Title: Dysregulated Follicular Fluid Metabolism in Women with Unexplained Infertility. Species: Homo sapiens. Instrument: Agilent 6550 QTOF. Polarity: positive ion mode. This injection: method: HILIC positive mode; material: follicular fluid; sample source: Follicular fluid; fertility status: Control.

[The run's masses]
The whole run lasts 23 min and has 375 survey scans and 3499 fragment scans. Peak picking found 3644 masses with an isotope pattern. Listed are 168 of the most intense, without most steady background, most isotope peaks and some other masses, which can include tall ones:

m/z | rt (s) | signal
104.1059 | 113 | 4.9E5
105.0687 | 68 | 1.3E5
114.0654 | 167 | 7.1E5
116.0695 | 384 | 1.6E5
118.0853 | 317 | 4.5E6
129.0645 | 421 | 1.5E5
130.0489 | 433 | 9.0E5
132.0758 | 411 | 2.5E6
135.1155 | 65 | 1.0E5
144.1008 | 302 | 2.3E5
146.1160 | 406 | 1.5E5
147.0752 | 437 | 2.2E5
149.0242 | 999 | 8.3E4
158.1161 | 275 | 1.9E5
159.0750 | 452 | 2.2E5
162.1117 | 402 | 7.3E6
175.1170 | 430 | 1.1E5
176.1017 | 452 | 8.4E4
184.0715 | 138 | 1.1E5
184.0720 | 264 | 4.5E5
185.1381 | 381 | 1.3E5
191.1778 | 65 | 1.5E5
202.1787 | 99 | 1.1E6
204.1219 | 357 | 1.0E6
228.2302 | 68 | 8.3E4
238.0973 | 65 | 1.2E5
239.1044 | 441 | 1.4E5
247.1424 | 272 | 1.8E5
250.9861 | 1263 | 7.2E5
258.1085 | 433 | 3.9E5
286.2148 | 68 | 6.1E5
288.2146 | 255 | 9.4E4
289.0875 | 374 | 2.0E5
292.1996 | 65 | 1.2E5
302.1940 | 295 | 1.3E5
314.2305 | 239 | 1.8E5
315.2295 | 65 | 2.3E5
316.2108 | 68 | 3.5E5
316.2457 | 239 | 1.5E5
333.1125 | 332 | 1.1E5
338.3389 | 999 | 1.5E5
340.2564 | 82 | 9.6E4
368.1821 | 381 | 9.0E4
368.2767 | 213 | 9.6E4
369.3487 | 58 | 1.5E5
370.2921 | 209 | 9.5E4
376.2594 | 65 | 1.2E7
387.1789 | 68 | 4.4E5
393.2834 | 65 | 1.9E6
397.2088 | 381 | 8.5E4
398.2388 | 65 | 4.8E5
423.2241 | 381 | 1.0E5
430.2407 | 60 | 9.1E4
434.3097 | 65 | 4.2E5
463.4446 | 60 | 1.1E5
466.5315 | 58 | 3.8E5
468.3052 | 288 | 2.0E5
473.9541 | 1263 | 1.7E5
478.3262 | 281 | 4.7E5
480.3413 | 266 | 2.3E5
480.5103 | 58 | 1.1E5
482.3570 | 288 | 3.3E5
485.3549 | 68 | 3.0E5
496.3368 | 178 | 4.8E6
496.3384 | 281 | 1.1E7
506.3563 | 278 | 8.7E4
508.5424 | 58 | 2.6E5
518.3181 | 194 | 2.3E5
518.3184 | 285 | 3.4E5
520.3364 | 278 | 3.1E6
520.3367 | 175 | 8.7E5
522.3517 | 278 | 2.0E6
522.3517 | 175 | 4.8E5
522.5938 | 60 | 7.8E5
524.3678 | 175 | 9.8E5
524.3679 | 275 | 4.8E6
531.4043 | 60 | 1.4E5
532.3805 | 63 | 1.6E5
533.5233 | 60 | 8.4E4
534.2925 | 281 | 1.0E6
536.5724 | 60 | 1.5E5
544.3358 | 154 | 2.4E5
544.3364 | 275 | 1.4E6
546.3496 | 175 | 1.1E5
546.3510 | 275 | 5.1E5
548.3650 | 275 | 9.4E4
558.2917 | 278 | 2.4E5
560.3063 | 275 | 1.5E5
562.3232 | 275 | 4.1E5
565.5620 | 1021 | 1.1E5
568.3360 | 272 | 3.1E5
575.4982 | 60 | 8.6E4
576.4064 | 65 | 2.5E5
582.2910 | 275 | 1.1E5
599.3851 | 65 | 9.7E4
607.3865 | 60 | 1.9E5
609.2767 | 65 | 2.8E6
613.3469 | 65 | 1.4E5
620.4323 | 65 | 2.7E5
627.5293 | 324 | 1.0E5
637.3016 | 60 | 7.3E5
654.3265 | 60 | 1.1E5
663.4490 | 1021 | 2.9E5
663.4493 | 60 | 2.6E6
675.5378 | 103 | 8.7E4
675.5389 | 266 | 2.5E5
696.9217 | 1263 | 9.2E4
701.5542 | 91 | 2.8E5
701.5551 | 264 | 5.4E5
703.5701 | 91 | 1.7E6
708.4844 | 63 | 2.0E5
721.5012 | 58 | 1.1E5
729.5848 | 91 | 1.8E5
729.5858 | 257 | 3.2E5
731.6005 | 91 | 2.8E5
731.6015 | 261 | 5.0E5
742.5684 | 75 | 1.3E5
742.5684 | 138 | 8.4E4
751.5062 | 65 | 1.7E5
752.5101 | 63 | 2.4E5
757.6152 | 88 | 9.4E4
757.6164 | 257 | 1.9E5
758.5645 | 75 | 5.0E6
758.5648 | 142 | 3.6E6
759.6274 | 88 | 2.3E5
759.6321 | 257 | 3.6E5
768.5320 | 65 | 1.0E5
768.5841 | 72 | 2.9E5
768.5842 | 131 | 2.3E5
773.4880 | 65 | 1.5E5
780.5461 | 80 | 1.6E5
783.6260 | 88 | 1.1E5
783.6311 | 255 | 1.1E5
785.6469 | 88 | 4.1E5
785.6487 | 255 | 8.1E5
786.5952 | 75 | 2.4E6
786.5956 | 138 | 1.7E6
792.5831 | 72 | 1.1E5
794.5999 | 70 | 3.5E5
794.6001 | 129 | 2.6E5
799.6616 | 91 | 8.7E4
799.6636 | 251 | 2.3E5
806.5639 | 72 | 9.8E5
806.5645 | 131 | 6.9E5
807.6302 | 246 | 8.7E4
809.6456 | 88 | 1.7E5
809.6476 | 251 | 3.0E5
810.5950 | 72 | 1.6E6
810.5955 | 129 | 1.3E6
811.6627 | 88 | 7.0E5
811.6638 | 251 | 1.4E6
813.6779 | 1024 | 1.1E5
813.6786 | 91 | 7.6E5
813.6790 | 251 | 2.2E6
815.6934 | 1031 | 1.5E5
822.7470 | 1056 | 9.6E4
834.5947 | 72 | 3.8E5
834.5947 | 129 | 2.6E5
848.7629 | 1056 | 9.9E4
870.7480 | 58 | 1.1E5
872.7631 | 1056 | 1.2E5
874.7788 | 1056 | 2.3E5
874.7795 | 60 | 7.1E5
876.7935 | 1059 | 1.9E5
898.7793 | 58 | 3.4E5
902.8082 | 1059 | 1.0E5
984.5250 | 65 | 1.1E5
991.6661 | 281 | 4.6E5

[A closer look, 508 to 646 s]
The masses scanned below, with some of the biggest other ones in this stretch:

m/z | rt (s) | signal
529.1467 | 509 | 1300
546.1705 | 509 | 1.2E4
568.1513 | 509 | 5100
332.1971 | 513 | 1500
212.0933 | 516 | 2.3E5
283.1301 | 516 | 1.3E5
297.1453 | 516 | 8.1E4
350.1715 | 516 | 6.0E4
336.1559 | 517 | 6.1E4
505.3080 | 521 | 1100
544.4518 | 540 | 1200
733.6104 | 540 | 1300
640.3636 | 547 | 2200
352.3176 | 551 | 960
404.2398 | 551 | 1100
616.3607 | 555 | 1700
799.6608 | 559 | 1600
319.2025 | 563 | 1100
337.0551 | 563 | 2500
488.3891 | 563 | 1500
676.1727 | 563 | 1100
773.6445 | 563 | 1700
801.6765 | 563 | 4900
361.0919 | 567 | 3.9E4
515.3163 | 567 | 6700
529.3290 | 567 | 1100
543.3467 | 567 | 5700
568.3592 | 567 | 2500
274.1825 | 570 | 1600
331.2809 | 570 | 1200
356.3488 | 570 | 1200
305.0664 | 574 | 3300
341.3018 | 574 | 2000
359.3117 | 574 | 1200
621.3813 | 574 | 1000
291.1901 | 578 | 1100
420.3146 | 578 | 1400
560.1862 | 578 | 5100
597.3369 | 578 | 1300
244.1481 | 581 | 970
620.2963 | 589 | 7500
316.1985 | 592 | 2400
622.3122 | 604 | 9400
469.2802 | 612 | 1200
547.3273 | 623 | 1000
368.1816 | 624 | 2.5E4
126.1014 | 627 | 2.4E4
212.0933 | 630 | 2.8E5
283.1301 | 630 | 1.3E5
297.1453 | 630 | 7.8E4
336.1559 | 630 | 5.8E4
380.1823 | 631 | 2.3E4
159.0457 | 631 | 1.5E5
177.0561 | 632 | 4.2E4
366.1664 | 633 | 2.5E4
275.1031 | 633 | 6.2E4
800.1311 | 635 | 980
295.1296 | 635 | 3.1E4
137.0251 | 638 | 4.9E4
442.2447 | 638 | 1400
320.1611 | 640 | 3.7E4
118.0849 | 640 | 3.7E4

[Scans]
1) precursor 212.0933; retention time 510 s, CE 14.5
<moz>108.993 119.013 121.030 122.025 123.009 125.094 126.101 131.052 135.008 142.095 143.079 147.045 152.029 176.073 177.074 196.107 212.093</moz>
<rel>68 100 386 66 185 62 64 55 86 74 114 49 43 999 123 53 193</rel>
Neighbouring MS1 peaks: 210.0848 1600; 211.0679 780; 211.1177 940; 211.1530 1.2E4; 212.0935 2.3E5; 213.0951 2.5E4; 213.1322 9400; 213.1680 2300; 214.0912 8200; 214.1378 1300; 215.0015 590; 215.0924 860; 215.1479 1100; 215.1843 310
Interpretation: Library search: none. Formula candidates: C7H18NO4S+ 0.52. The first would be C7H17NO4S as [M+H]+. Assuming C7H18NO4S+: peaks explained: 176.073 C7H14NO2S+, 131.052 C6H11OS+, 123.009 C3H7O3S+, 121.030 C4H9O2S+. Precursor loses 2 H2O to 176.073, C3H9NO2 to 121.030.

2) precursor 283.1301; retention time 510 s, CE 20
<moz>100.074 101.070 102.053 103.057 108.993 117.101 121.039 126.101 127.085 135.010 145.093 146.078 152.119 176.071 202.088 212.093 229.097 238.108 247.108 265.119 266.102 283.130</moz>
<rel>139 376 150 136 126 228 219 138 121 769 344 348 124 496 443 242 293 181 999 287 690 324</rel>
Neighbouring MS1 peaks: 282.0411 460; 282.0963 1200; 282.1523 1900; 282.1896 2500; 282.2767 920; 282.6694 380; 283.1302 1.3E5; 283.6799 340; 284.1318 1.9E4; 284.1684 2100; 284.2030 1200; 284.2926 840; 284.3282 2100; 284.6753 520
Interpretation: Likely formula C10H22N2O5S ([M+H]+, ion C10H23N2O5S+). (p = 0.75).
Annotated peaks: 283.130: precursor; 266.102: C10H20NO5S+ (NH3 lost); 265.119: C10H21N2O4S+ (H2O lost); 247.108: C10H19N2O3S+ (2 H2O lost); 238.108: C9H20NO4S+ (CH3NO lost); 212.093: C7H18NO4S+ (C3H5NO lost); 202.088: C9H16NO2S+; 135.010: C4H7O3S+; 127.085: C6H11N2O+; 121.039: C6H5N2O+; 117.101: C5H13N2O+; 103.057: C5H11S+; 101.070: C4H9N2O+; 100.074: C5H10NO+

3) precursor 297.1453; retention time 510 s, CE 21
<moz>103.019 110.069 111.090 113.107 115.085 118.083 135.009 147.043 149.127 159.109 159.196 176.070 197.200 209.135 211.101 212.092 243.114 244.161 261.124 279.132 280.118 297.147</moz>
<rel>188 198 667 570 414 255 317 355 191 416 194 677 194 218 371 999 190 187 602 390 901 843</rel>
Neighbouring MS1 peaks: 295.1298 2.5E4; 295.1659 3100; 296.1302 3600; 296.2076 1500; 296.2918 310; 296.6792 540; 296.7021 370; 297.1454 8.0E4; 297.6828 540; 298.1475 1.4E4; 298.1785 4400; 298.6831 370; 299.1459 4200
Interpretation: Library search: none. Formula: undetermined. Precursor loses NH3 to 280.118, 2 H2O to 261.124, 3 H2O to 243.114. Fragments with one fitting formula: 149.127 C6H17N2O2+, 115.085 C5H11N2O+, 113.107 C6H13N2+, 111.090 C6H11N2+.

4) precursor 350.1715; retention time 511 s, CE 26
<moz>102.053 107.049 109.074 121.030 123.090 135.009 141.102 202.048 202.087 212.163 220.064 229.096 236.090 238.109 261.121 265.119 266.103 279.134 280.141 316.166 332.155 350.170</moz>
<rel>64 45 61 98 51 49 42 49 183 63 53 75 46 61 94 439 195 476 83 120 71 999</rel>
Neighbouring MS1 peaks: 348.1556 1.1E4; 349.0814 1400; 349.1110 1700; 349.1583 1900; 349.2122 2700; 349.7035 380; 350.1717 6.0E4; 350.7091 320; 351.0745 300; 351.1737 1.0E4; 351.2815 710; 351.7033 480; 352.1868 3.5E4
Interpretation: Probably not a sample metabolite as such: iron adduct ion, FeC15H34O5+. (p = 0.57)

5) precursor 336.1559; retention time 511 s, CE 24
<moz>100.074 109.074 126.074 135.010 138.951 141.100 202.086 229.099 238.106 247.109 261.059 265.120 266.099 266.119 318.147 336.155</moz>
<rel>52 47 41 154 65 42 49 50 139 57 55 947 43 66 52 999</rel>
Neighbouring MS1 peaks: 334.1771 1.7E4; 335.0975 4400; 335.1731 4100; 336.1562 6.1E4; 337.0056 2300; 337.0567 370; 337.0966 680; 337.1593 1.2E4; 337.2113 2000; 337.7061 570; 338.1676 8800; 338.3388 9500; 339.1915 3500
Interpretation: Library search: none. Formula candidates: C21H22NO3+ 0.52. The first would be C21H21NO3 as [M+H]+. Assuming C21H22NO3+: fragment formulas: 265.120 C18H17O2+, 247.109 C18H15O+, 229.099 C18H13+, 100.074 C5H10NO+.

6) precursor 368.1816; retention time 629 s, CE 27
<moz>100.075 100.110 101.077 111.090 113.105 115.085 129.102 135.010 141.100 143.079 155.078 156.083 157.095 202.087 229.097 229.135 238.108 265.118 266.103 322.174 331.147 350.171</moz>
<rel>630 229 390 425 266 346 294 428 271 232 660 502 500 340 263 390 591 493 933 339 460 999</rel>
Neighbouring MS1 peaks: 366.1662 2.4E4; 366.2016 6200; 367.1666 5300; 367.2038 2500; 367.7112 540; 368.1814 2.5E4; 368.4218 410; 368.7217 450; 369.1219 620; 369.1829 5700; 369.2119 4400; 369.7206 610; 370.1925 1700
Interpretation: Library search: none. Formula: undetermined. Precursor loses H2O to 350.171.

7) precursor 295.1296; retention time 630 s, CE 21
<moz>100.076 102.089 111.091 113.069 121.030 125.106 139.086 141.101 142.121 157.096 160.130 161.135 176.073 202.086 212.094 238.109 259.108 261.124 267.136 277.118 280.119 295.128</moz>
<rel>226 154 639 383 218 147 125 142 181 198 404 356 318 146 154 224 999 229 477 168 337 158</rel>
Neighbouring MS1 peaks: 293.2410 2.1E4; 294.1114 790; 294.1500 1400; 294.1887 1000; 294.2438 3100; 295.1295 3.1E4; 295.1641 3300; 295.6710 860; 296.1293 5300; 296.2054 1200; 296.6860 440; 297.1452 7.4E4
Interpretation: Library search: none. Formula: undetermined. Precursor loses H2O to 277.118, 2 H2O to 259.108. Fragments with one fitting formula: 157.096 C7H13N2O2+, 141.101 C7H13N2O+, 125.106 C7H13N2+, 113.069 C5H9N2O+, 111.091 C6H11N2+.

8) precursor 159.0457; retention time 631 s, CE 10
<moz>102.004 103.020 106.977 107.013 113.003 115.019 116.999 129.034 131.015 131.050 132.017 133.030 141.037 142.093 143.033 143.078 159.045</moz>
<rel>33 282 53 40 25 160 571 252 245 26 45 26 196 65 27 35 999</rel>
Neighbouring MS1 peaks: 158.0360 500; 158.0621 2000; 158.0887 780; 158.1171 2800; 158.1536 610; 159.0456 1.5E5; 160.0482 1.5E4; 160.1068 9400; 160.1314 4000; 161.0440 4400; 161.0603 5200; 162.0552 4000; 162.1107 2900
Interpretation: Ion formula C7H11O2S+; adduct and structure open. Possibly formed in the source. (p = 0.91).
Annotated peaks: 159.045: precursor; 133.030: C5H9O2S+ (C2H2 lost); 131.015: C5H7O2S+ (C2H4 lost); 116.999: C4H5O2S+ (C3H6 lost); 103.020: C4H7OS+ (C3H4O lost)

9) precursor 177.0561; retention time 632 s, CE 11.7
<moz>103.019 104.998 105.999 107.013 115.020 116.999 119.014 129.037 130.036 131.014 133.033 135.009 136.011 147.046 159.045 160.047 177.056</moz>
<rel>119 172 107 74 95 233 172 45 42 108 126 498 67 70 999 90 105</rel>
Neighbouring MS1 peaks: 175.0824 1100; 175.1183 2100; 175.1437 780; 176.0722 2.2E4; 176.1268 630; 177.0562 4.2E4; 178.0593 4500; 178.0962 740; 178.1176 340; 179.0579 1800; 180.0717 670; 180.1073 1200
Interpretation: Probably not a sample metabolite as such: aluminium adduct ion, AlC5H12NO4+. (p = 0.73)

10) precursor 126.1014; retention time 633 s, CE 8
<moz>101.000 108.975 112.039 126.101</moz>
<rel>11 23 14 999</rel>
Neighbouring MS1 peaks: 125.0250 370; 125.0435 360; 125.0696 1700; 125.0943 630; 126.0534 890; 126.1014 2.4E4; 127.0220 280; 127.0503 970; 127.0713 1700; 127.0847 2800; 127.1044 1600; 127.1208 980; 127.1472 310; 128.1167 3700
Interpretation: Best ion formula, uncertain: C6H12N3+.

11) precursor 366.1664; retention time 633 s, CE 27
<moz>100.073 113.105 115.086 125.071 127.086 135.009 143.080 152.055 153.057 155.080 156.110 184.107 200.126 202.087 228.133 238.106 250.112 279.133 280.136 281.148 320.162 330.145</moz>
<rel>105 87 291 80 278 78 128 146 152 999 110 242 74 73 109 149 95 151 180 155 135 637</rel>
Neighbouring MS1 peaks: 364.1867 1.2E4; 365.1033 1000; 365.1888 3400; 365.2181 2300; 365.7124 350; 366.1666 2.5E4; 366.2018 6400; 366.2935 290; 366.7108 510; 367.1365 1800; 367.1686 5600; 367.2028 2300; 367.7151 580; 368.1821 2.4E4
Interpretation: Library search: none. Formula: undetermined. Precursor loses 2 H2O to 330.145, CH2O2 to 320.162. Fragments with one fitting formula: 155.080 C7H11N2O2+, 143.080 C6H11N2O2+, 127.086 C6H11N2O+, 115.086 C5H11N2O+.

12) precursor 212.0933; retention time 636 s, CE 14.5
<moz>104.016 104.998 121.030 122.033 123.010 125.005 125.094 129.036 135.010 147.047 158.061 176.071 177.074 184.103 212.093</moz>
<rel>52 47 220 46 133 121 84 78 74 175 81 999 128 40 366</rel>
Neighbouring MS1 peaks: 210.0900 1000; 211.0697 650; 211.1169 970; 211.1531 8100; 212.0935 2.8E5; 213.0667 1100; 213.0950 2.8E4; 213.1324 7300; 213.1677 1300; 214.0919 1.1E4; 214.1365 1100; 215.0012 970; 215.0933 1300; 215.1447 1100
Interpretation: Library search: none. Formula: undetermined. Precursor loses 2 H2O to 176.071, C3H9NO2 to 121.030.

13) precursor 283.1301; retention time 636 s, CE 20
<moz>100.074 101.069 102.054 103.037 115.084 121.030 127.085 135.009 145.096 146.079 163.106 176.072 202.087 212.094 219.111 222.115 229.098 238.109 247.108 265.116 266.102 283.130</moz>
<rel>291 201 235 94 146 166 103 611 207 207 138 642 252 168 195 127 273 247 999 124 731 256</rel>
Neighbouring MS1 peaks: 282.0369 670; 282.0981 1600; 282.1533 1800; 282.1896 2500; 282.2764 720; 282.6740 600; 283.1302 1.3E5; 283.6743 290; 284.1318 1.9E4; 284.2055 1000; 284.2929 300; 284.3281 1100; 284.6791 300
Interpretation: Likely formula C10H22N2O5S ([M+H]+, ion C10H23N2O5S+). (p = 0.75).
Annotated peaks: 283.130: precursor; 266.102: C10H20NO5S+ (NH3 lost); 247.108: C10H19N2O3S+ (2 H2O lost); 238.109: C9H20NO4S+ (CH3NO lost); 229.098: C10H17N2O2S+ (3 H2O lost); 202.087: C9H16NO2S+; 176.072: C7H14NO2S+; 163.106: C6H15N2O3+; 146.079: C6H12NO3+; 145.096: C6H13N2O2+; 135.009: C4H7O3S+; 127.085: C6H11N2O+; 121.030: C4H9O2S+; 115.084: C5H11N2O+; 103.037: C4H7O3+; 102.054: C4H8NO2+; 101.069: C4H9N2O+; 100.074: C5H10NO+

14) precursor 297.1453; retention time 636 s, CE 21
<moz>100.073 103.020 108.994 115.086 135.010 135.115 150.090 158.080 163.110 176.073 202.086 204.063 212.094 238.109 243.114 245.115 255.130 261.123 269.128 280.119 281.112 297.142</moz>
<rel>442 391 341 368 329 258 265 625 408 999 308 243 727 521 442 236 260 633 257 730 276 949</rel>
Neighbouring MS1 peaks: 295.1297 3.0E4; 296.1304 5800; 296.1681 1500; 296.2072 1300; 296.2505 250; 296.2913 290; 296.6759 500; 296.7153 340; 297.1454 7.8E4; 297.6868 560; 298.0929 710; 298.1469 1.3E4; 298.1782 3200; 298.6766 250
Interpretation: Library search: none. Formula: undetermined. Precursor loses NH3 to 280.119, 2 H2O to 261.123, 3 H2O to 243.114. Fragments with one fitting formula: 150.090 C9H12NO+.

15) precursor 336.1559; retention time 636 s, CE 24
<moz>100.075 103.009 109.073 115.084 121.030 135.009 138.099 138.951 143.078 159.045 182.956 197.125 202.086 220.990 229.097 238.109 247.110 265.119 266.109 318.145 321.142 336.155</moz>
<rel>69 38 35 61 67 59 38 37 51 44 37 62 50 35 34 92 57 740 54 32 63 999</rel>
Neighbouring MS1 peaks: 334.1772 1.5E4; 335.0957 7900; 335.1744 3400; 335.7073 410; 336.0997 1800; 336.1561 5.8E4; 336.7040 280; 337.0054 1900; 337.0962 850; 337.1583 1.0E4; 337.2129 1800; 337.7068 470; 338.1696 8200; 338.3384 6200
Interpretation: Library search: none. Formula candidates: C13H26N3O5S+ 0.08.

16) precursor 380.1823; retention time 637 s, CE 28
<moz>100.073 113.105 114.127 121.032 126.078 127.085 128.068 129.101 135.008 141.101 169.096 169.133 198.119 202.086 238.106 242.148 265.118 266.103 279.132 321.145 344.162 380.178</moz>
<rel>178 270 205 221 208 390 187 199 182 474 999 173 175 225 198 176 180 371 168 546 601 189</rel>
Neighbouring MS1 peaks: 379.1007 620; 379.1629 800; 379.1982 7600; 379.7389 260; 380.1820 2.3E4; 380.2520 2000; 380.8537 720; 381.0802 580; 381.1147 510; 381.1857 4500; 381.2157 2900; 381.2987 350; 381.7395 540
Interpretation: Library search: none. Formula: undetermined. Fragments with one fitting formula: 141.101 C7H13N2O+, 129.101 C6H13N2O+.

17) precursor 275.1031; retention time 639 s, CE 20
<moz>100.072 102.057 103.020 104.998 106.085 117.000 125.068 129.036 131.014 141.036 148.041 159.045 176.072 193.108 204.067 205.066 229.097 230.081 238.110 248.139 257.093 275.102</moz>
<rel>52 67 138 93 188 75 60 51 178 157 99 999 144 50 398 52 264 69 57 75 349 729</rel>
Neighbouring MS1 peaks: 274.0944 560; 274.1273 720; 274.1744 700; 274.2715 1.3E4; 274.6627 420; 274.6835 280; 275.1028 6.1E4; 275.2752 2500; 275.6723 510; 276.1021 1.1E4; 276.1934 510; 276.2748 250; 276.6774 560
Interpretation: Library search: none. Formula: undetermined. Precursor loses H2O to 257.093, CH2O2 to 229.097. Fragments with one fitting formula: 106.085 C4H12NO2+.

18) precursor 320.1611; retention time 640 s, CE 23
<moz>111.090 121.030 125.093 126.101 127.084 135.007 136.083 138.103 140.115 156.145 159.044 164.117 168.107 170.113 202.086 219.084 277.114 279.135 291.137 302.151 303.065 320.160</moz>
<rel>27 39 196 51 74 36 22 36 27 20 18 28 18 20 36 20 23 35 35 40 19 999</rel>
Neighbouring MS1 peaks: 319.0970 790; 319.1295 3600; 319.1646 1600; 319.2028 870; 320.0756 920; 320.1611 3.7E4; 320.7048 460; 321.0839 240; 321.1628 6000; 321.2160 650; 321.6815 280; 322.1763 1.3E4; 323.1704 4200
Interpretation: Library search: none. Formula: undetermined. Precursor loses H2O to 302.151. Fragments with one fitting formula: 164.117 C9H14N3+, 111.090 C6H11N2+.

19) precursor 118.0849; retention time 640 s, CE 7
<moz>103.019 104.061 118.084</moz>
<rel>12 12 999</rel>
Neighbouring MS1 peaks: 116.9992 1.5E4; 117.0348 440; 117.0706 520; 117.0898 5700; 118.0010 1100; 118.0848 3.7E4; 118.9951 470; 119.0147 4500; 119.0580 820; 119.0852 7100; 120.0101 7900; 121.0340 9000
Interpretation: Ion formula C5H12NO2+; adduct and structure open. A better scan would help confirm this.

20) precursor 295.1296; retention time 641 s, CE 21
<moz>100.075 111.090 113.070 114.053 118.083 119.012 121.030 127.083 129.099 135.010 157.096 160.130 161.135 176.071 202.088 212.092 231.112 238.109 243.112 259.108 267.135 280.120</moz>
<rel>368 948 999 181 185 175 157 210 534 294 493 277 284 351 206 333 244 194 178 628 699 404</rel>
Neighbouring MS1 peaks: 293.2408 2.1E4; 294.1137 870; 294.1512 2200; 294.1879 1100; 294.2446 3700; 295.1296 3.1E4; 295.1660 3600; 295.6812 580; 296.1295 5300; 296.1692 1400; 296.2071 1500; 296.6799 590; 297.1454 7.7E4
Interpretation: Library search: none. Formula: undetermined. Precursor loses CO to 267.135, 2 H2O to 259.108. Fragments with one fitting formula: 157.096 C7H13N2O2+, 113.070 C5H9N2O+, 100.075 C5H10NO+.

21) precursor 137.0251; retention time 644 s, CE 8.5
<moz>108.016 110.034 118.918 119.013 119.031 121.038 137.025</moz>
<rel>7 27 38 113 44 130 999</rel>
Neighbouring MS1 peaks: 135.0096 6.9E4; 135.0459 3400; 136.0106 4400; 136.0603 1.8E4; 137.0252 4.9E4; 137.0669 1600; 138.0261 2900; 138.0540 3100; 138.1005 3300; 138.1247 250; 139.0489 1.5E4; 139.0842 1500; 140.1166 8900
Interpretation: Best ion formula, uncertain: C4H9O3S+. A better scan would help confirm this.

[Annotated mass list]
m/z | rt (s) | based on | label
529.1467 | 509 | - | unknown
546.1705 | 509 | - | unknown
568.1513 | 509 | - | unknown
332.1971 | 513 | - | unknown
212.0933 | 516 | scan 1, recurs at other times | unknown (perhaps background, or a peak's tail)
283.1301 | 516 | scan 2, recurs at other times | probably C10H22N2O5S [M+H]+ (perhaps background, or a peak's tail)
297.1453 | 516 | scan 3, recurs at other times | unknown (perhaps background, or a peak's tail)
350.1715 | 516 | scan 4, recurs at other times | probably an iron adduct ion (perhaps background, or a peak's tail)
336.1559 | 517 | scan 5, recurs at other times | unknown (perhaps background, or a peak's tail)
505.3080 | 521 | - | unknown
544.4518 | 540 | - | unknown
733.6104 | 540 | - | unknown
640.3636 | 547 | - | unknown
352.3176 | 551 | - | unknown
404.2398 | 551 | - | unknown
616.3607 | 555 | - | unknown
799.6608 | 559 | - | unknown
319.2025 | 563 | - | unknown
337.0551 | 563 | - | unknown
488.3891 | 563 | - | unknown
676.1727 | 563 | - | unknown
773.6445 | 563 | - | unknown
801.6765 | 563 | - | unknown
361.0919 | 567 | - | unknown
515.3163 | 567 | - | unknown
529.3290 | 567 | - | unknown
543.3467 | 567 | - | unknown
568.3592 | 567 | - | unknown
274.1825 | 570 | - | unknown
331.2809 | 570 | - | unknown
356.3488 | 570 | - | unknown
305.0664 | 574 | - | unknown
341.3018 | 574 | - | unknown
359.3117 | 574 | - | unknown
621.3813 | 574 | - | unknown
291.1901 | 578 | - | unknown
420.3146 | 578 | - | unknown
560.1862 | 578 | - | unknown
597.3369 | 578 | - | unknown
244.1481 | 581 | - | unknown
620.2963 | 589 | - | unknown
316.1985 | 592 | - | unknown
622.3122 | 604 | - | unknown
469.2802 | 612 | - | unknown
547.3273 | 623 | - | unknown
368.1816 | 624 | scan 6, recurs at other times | unknown (perhaps background, or a peak's tail)
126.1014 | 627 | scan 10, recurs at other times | tentatively C6H12N3+ (perhaps background, or a peak's tail)
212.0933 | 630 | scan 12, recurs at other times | unknown (perhaps background, or a peak's tail)
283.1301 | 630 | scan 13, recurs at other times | probably C10H22N2O5S [M+H]+ (perhaps background, or a peak's tail)
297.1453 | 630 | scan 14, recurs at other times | unknown (perhaps background, or a peak's tail)
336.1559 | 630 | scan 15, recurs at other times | unknown (perhaps background, or a peak's tail)
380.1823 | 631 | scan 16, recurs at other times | unknown (perhaps background, or a peak's tail)
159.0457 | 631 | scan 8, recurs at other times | probably C7H11O2S+ (perhaps background, or a peak's tail)
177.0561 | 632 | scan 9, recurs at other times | probably an aluminium adduct ion (perhaps background, or a peak's tail)
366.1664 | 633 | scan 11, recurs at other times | unknown (perhaps background, or a peak's tail)
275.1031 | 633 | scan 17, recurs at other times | unknown (perhaps background, or a peak's tail)
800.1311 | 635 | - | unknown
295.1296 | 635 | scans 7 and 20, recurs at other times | unknown (perhaps background, or a peak's tail)
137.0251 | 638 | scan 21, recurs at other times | tentatively C4H9O3S+ (perhaps background, or a peak's tail)
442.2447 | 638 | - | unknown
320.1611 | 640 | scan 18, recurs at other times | unknown (perhaps background, or a peak's tail)
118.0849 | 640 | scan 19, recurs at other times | probably C5H12NO2+ (perhaps background, or a peak's tail)